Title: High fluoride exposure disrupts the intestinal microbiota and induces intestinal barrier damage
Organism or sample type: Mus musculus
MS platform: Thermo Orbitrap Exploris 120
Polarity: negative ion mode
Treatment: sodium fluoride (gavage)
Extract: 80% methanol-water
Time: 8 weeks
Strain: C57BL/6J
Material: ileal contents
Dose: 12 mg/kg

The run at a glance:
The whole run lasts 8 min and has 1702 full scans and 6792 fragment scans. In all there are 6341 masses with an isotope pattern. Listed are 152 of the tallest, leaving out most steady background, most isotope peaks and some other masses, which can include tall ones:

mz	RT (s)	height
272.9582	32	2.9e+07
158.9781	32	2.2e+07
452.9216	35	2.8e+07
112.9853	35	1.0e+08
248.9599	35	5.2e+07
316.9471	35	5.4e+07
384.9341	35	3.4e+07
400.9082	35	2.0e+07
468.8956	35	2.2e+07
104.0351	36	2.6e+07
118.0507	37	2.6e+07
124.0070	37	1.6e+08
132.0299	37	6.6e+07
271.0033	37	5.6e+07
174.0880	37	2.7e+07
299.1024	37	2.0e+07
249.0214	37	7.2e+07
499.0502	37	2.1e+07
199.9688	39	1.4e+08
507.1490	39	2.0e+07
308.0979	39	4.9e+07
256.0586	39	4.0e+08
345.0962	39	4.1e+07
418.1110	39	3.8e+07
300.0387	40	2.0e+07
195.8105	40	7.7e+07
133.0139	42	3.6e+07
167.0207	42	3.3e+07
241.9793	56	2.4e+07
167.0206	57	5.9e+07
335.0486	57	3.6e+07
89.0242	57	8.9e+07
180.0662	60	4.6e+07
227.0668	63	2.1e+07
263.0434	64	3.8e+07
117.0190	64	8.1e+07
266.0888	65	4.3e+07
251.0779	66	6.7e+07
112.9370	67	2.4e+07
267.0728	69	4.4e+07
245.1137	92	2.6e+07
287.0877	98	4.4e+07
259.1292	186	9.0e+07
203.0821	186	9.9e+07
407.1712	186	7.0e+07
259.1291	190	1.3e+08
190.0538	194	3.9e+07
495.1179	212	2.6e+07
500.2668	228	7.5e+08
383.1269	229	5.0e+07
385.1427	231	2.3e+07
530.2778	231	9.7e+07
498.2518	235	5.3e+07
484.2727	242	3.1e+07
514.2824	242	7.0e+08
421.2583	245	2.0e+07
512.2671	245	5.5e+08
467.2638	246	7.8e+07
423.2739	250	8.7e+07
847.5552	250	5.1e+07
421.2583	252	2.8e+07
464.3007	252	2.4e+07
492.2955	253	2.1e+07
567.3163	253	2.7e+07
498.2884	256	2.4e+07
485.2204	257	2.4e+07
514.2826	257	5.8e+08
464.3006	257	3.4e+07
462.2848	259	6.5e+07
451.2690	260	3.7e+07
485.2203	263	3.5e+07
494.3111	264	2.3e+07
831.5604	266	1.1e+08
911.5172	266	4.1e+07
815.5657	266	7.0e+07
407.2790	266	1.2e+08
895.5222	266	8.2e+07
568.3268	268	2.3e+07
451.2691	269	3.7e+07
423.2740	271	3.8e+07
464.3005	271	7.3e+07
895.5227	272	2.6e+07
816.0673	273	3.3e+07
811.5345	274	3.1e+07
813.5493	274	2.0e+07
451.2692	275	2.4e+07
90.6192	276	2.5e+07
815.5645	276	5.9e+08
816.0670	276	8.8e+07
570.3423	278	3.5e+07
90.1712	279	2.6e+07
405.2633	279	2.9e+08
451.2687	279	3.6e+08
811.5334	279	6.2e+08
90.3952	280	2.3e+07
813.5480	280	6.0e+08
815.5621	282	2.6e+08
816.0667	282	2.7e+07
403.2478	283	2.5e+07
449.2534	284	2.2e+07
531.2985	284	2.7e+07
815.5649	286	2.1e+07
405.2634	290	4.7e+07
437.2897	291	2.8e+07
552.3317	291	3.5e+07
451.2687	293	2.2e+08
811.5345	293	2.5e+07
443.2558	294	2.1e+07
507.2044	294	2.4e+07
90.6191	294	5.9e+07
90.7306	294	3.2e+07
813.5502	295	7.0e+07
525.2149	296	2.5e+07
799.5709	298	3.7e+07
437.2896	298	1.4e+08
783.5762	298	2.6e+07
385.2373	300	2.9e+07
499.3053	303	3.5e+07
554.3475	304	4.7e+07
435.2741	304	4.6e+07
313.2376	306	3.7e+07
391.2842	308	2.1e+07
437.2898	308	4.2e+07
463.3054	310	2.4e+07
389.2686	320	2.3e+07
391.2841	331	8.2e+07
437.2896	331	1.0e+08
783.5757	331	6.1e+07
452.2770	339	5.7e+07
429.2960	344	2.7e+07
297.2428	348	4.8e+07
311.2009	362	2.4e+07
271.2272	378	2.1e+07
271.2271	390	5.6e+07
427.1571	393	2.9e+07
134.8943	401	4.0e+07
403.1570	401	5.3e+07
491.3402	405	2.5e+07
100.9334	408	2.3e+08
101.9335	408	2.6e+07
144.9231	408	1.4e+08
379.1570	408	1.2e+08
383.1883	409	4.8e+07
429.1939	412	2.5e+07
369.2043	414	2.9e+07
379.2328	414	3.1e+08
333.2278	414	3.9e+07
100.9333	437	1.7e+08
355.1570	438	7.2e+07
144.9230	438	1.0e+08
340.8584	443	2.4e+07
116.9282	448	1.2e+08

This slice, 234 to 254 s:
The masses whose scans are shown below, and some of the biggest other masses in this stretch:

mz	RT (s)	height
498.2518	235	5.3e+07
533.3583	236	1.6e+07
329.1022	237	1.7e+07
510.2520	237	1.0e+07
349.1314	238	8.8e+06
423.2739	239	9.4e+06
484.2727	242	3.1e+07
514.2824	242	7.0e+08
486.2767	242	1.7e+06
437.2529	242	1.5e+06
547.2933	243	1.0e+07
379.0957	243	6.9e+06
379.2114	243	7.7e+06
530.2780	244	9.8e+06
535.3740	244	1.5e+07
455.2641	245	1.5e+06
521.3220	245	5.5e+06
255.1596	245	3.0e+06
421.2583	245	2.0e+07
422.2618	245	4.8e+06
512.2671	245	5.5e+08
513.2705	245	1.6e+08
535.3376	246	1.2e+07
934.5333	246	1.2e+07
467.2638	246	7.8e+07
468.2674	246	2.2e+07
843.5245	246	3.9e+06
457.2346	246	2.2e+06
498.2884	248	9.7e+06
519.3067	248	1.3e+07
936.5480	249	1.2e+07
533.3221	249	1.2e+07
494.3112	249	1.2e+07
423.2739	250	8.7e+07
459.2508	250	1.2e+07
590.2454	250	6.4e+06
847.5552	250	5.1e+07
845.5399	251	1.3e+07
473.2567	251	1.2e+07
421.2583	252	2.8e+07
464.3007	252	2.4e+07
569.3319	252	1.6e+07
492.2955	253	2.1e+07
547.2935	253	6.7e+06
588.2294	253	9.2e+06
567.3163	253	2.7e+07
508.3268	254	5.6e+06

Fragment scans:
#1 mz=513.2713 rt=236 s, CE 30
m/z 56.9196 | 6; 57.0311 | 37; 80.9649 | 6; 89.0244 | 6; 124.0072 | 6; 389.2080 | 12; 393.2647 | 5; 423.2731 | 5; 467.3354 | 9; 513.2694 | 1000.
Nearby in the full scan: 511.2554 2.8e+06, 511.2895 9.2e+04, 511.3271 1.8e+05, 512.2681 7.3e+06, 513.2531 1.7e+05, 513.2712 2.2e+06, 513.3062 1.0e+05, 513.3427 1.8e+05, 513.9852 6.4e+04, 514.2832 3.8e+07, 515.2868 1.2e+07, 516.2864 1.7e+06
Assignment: Best ion formula, uncertain: C26H41O10-. Another ion of the same compound would help confirm this.

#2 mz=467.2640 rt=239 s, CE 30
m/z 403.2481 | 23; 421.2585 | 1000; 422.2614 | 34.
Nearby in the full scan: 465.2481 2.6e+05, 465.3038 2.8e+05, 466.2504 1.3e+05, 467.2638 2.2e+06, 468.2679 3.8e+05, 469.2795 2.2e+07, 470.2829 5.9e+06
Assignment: Ion formula C25H39O8-; adduct and structure open. Likely class: Steroids and steroid derivatives.
Annotated peaks: 421.2585 = C24H37O6- (loss of CH2O2)

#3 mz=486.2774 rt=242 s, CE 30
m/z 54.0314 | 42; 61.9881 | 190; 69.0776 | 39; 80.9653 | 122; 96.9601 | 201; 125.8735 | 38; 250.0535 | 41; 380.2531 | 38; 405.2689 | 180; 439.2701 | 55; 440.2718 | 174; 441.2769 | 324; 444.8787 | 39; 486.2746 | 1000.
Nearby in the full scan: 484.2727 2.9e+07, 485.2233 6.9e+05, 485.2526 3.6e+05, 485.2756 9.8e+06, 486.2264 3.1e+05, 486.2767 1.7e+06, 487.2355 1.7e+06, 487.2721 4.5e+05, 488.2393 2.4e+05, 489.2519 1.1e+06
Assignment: Ion formula C25H41O9-; adduct and structure open. What was isolated is the M+1 isotope of that ion.

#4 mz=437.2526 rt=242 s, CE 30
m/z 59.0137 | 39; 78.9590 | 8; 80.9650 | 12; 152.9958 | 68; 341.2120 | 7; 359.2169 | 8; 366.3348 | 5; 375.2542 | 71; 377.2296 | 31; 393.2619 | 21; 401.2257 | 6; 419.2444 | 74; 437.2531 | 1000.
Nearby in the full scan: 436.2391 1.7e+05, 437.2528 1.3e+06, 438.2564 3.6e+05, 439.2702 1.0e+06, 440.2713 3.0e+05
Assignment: Losses from the precursor: CO2 to 393.2619. No confident formula. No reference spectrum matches.

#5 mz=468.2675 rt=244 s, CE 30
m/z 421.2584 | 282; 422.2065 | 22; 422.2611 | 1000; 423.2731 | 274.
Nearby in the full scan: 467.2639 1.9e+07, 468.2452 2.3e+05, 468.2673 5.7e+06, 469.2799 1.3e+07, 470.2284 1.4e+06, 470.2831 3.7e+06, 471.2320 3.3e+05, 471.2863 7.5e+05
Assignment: Ion formula C25H39O8-; adduct and structure open. What was isolated is the M+1 isotope of that ion.

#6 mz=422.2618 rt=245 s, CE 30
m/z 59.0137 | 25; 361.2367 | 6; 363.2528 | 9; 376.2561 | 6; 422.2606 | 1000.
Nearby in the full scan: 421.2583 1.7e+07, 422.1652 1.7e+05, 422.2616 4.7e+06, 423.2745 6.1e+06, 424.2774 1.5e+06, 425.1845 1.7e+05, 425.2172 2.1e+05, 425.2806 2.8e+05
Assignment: Ion formula C24H37O6-; adduct and structure open. What was isolated is the M+1 isotope of that ion.

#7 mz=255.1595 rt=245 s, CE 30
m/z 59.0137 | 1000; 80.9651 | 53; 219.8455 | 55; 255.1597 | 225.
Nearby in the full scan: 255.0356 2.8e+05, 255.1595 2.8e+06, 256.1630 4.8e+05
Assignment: Best ion formula, uncertain: C14H23O4-.
Annotated peaks: 59.0137 = C2H3O2-; 255.1597 = precursor

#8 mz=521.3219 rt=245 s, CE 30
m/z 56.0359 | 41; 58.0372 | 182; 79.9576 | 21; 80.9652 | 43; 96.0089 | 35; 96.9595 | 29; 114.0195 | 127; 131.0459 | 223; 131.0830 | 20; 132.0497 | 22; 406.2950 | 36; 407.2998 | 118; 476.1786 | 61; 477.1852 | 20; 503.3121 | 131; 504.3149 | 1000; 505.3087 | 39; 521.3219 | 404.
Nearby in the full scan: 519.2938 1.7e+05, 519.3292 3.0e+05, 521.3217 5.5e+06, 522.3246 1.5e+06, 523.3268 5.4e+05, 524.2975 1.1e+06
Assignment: Ion formula C28H45N2O7-; adduct and structure open. Much of the strong signal is not assigned to this ion.

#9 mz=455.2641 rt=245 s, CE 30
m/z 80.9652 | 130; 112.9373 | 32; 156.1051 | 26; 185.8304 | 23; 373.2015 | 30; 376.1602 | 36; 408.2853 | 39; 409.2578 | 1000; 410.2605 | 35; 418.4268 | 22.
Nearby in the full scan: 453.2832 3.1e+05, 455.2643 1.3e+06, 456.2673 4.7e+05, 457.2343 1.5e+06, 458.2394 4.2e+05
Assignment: Losses from the precursor: CH2O2 to 409.2578. Ranked ion formulas (unconfirmed): C24H39O8-, score 0.87. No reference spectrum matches.

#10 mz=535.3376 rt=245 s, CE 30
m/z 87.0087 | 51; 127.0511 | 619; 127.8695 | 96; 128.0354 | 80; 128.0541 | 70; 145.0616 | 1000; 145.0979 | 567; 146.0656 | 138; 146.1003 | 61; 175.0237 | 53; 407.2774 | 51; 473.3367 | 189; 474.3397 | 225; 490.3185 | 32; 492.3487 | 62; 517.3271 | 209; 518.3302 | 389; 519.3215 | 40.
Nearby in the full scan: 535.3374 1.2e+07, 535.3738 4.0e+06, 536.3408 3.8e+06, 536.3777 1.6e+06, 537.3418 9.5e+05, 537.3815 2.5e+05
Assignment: Losses from the precursor: H2O to 517.3271. No confident formula. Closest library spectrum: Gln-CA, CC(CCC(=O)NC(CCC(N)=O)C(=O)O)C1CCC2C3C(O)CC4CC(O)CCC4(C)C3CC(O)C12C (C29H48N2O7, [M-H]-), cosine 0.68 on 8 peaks; too weak to name it.

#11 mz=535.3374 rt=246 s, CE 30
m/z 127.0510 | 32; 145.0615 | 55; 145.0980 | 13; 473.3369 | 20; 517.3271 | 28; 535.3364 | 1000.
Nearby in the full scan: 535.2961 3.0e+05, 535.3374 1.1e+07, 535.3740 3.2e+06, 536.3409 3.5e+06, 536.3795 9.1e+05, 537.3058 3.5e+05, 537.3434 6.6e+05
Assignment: [M-H]- of C29H48N2O7: Gln-CA, CC(CCC(=O)NC(CCC(N)=O)C(=O)O)C1CCC2C3C(O)CC4CC(O)CCC4(C)C3CC(O)C12C, or an isomer much like it. Likely class: Steroids and steroid derivatives.
Annotated peaks: 127.0510 = C5H7N2O2-; 145.0615 = C5H9N2O3-; 145.0980 = C6H13N2O2-; 473.3369 = C28H45N2O4- (loss of CH2O3); 517.3271 = C29H45N2O6- (loss of H2O); 535.3364 = precursor

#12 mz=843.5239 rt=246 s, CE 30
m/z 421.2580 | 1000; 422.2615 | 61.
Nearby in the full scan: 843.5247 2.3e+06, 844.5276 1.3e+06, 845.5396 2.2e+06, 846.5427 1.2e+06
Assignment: Comes out with scan 2, and the two masses fit one molecule, C24H38O6, as [M+HCOO]- there and [2M-H]- here. So this ion is probably C48H75O12-.
Annotated peaks: 421.2580 = C24H37O6-

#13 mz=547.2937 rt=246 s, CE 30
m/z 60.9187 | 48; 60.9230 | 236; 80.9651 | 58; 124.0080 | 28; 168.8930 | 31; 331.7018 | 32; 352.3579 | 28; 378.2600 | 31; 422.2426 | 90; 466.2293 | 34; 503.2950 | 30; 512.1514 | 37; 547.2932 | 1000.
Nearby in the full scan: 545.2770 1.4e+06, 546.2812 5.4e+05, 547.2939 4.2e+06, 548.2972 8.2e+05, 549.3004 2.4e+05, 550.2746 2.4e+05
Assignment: Best ion formula, uncertain: C27H49O7P2-. A better scan would help confirm this.

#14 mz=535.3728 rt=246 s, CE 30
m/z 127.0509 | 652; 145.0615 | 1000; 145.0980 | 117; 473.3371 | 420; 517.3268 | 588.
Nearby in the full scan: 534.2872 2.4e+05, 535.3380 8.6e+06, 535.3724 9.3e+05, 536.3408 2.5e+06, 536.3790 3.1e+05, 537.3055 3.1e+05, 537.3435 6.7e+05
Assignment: [M-H]- of C30H52N2O6; probably Lys-CA, CC(CCC(=O)NC(CCCCN)C(=O)O)C1CCC2C3C(O)CC4CC(O)CCC4(C)C3CC(O)C12C or a near isomer. Likely class: Steroids and steroid derivatives. A better scan would help confirm this. The spectrum may be mixed.
Annotated peaks: 127.0509 = C5H7N2O2-; 145.0615 = C5H9N2O3-; 145.0980 = C6H13N2O2-; 473.3371 = C28H45N2O4- (loss of C2H6O2)

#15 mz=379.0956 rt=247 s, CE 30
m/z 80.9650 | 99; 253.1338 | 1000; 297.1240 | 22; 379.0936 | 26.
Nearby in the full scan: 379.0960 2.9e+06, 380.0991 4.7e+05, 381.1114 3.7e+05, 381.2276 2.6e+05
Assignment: Ranked ion formulas (unconfirmed): C17H19N2O6S-, score 0.43. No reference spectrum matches.

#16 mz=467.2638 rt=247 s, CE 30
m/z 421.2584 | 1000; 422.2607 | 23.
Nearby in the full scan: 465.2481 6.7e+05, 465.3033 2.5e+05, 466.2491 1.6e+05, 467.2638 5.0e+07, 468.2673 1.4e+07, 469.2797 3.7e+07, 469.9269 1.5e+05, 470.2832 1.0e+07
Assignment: Ion formula C25H39O8-; adduct and structure open. Likely class: Steroids and steroid derivatives.
Annotated peaks: 421.2584 = C24H37O6- (loss of CH2O2)

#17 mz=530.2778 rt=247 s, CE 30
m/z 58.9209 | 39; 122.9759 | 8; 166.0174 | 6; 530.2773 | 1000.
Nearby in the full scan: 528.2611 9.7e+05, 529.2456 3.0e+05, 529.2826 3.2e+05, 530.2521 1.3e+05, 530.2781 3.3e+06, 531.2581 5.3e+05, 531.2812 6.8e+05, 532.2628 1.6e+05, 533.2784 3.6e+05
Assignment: Best ion formula, uncertain: C26H44NO8S-. A better scan would help confirm this.

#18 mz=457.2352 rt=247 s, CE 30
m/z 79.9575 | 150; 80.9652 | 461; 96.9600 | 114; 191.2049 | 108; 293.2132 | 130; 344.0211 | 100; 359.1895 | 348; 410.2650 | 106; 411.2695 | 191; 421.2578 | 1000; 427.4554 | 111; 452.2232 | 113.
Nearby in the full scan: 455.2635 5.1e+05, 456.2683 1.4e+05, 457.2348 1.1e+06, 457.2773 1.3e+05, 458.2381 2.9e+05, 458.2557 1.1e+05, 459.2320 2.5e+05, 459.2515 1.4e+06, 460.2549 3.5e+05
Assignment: Comes out with scan 2, and together they fit one molecule, C24H38O6, as [M+HCOO]- there and [M+Cl]- here. That would make the ion C24H38ClO6-.

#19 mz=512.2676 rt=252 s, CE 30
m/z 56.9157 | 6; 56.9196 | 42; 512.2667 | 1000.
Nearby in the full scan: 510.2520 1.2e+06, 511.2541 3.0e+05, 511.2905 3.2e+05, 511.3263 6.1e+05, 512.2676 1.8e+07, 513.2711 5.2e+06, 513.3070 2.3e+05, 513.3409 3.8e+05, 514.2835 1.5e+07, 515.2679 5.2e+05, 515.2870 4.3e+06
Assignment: Best ion formula, uncertain: C26H42NO7S-. Another ion of the same compound would help confirm this.

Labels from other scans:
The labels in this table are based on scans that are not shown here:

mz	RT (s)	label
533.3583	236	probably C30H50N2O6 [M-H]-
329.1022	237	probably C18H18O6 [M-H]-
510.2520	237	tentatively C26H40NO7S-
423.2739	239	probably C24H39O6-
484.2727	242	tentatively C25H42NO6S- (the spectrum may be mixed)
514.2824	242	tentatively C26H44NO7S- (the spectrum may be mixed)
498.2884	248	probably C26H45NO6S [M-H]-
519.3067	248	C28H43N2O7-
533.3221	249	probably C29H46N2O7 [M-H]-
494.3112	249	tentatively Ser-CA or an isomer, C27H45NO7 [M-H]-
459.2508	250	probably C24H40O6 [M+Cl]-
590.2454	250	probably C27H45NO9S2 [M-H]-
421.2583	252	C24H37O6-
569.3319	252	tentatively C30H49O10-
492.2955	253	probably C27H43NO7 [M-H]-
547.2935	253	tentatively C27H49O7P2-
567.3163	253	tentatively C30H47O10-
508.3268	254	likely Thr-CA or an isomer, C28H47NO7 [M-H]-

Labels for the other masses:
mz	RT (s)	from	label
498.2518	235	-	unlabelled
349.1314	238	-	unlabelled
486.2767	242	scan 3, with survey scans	probably an isotope peak of 484.2727
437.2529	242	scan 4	unlabelled
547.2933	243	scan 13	tentatively C27H49O7P2-
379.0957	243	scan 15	unlabelled
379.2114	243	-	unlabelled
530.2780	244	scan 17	tentatively C26H44NO8S-
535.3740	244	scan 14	likely Lys-CA or an isomer, C30H52N2O6 [M-H]- (the spectrum may be mixed)
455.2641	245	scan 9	unlabelled
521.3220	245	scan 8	probably C28H45N2O7- (the spectrum may be mixed)
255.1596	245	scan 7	tentatively C14H23O4-
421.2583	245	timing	probably [M-H]- of the molecule that gives 467.2638 (C24H38O6)
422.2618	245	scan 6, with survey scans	probably an isotope peak of 421.2583
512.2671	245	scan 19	tentatively C26H42NO7S-
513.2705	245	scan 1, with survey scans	probably an isotope peak of 512.2671, and not the ion that its scan alone suggests
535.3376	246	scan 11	Gln-CA or an isomer, C29H48N2O7 [M-H]-
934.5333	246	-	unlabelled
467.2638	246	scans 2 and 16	C25H39O8-, which with 421.2583, 457.2346 and 843.5245 fits [M+HCOO]- of C24H38O6
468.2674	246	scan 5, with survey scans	probably an isotope peak of 467.2638
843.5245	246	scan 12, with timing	probably [2M-H]- of the molecule that gives 467.2638 (C24H38O6)
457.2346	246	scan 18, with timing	probably [M+Cl]- of the molecule that gives 467.2638 (C24H38O6)
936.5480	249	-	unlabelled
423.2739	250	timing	probably [M-H]- of the molecule that gives 459.2508 (C24H40O6)
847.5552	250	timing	probably [2M-H]- of the molecule that gives 459.2508 (C24H40O6)
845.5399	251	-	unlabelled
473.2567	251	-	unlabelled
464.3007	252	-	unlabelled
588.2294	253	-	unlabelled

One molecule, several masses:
- At 246 s, 4 masses probably come from one molecule, C24H38O6: 467.2638 [M+HCOO]-, 421.2583 [M-H]-, 457.2346 [M+Cl]- and 843.5245 [2M-H]-.
- At 250 s, 3 masses probably come from one molecule, C24H40O6: 459.2508 [M+Cl]-, 423.2739 [M-H]- and 847.5552 [2M-H]-.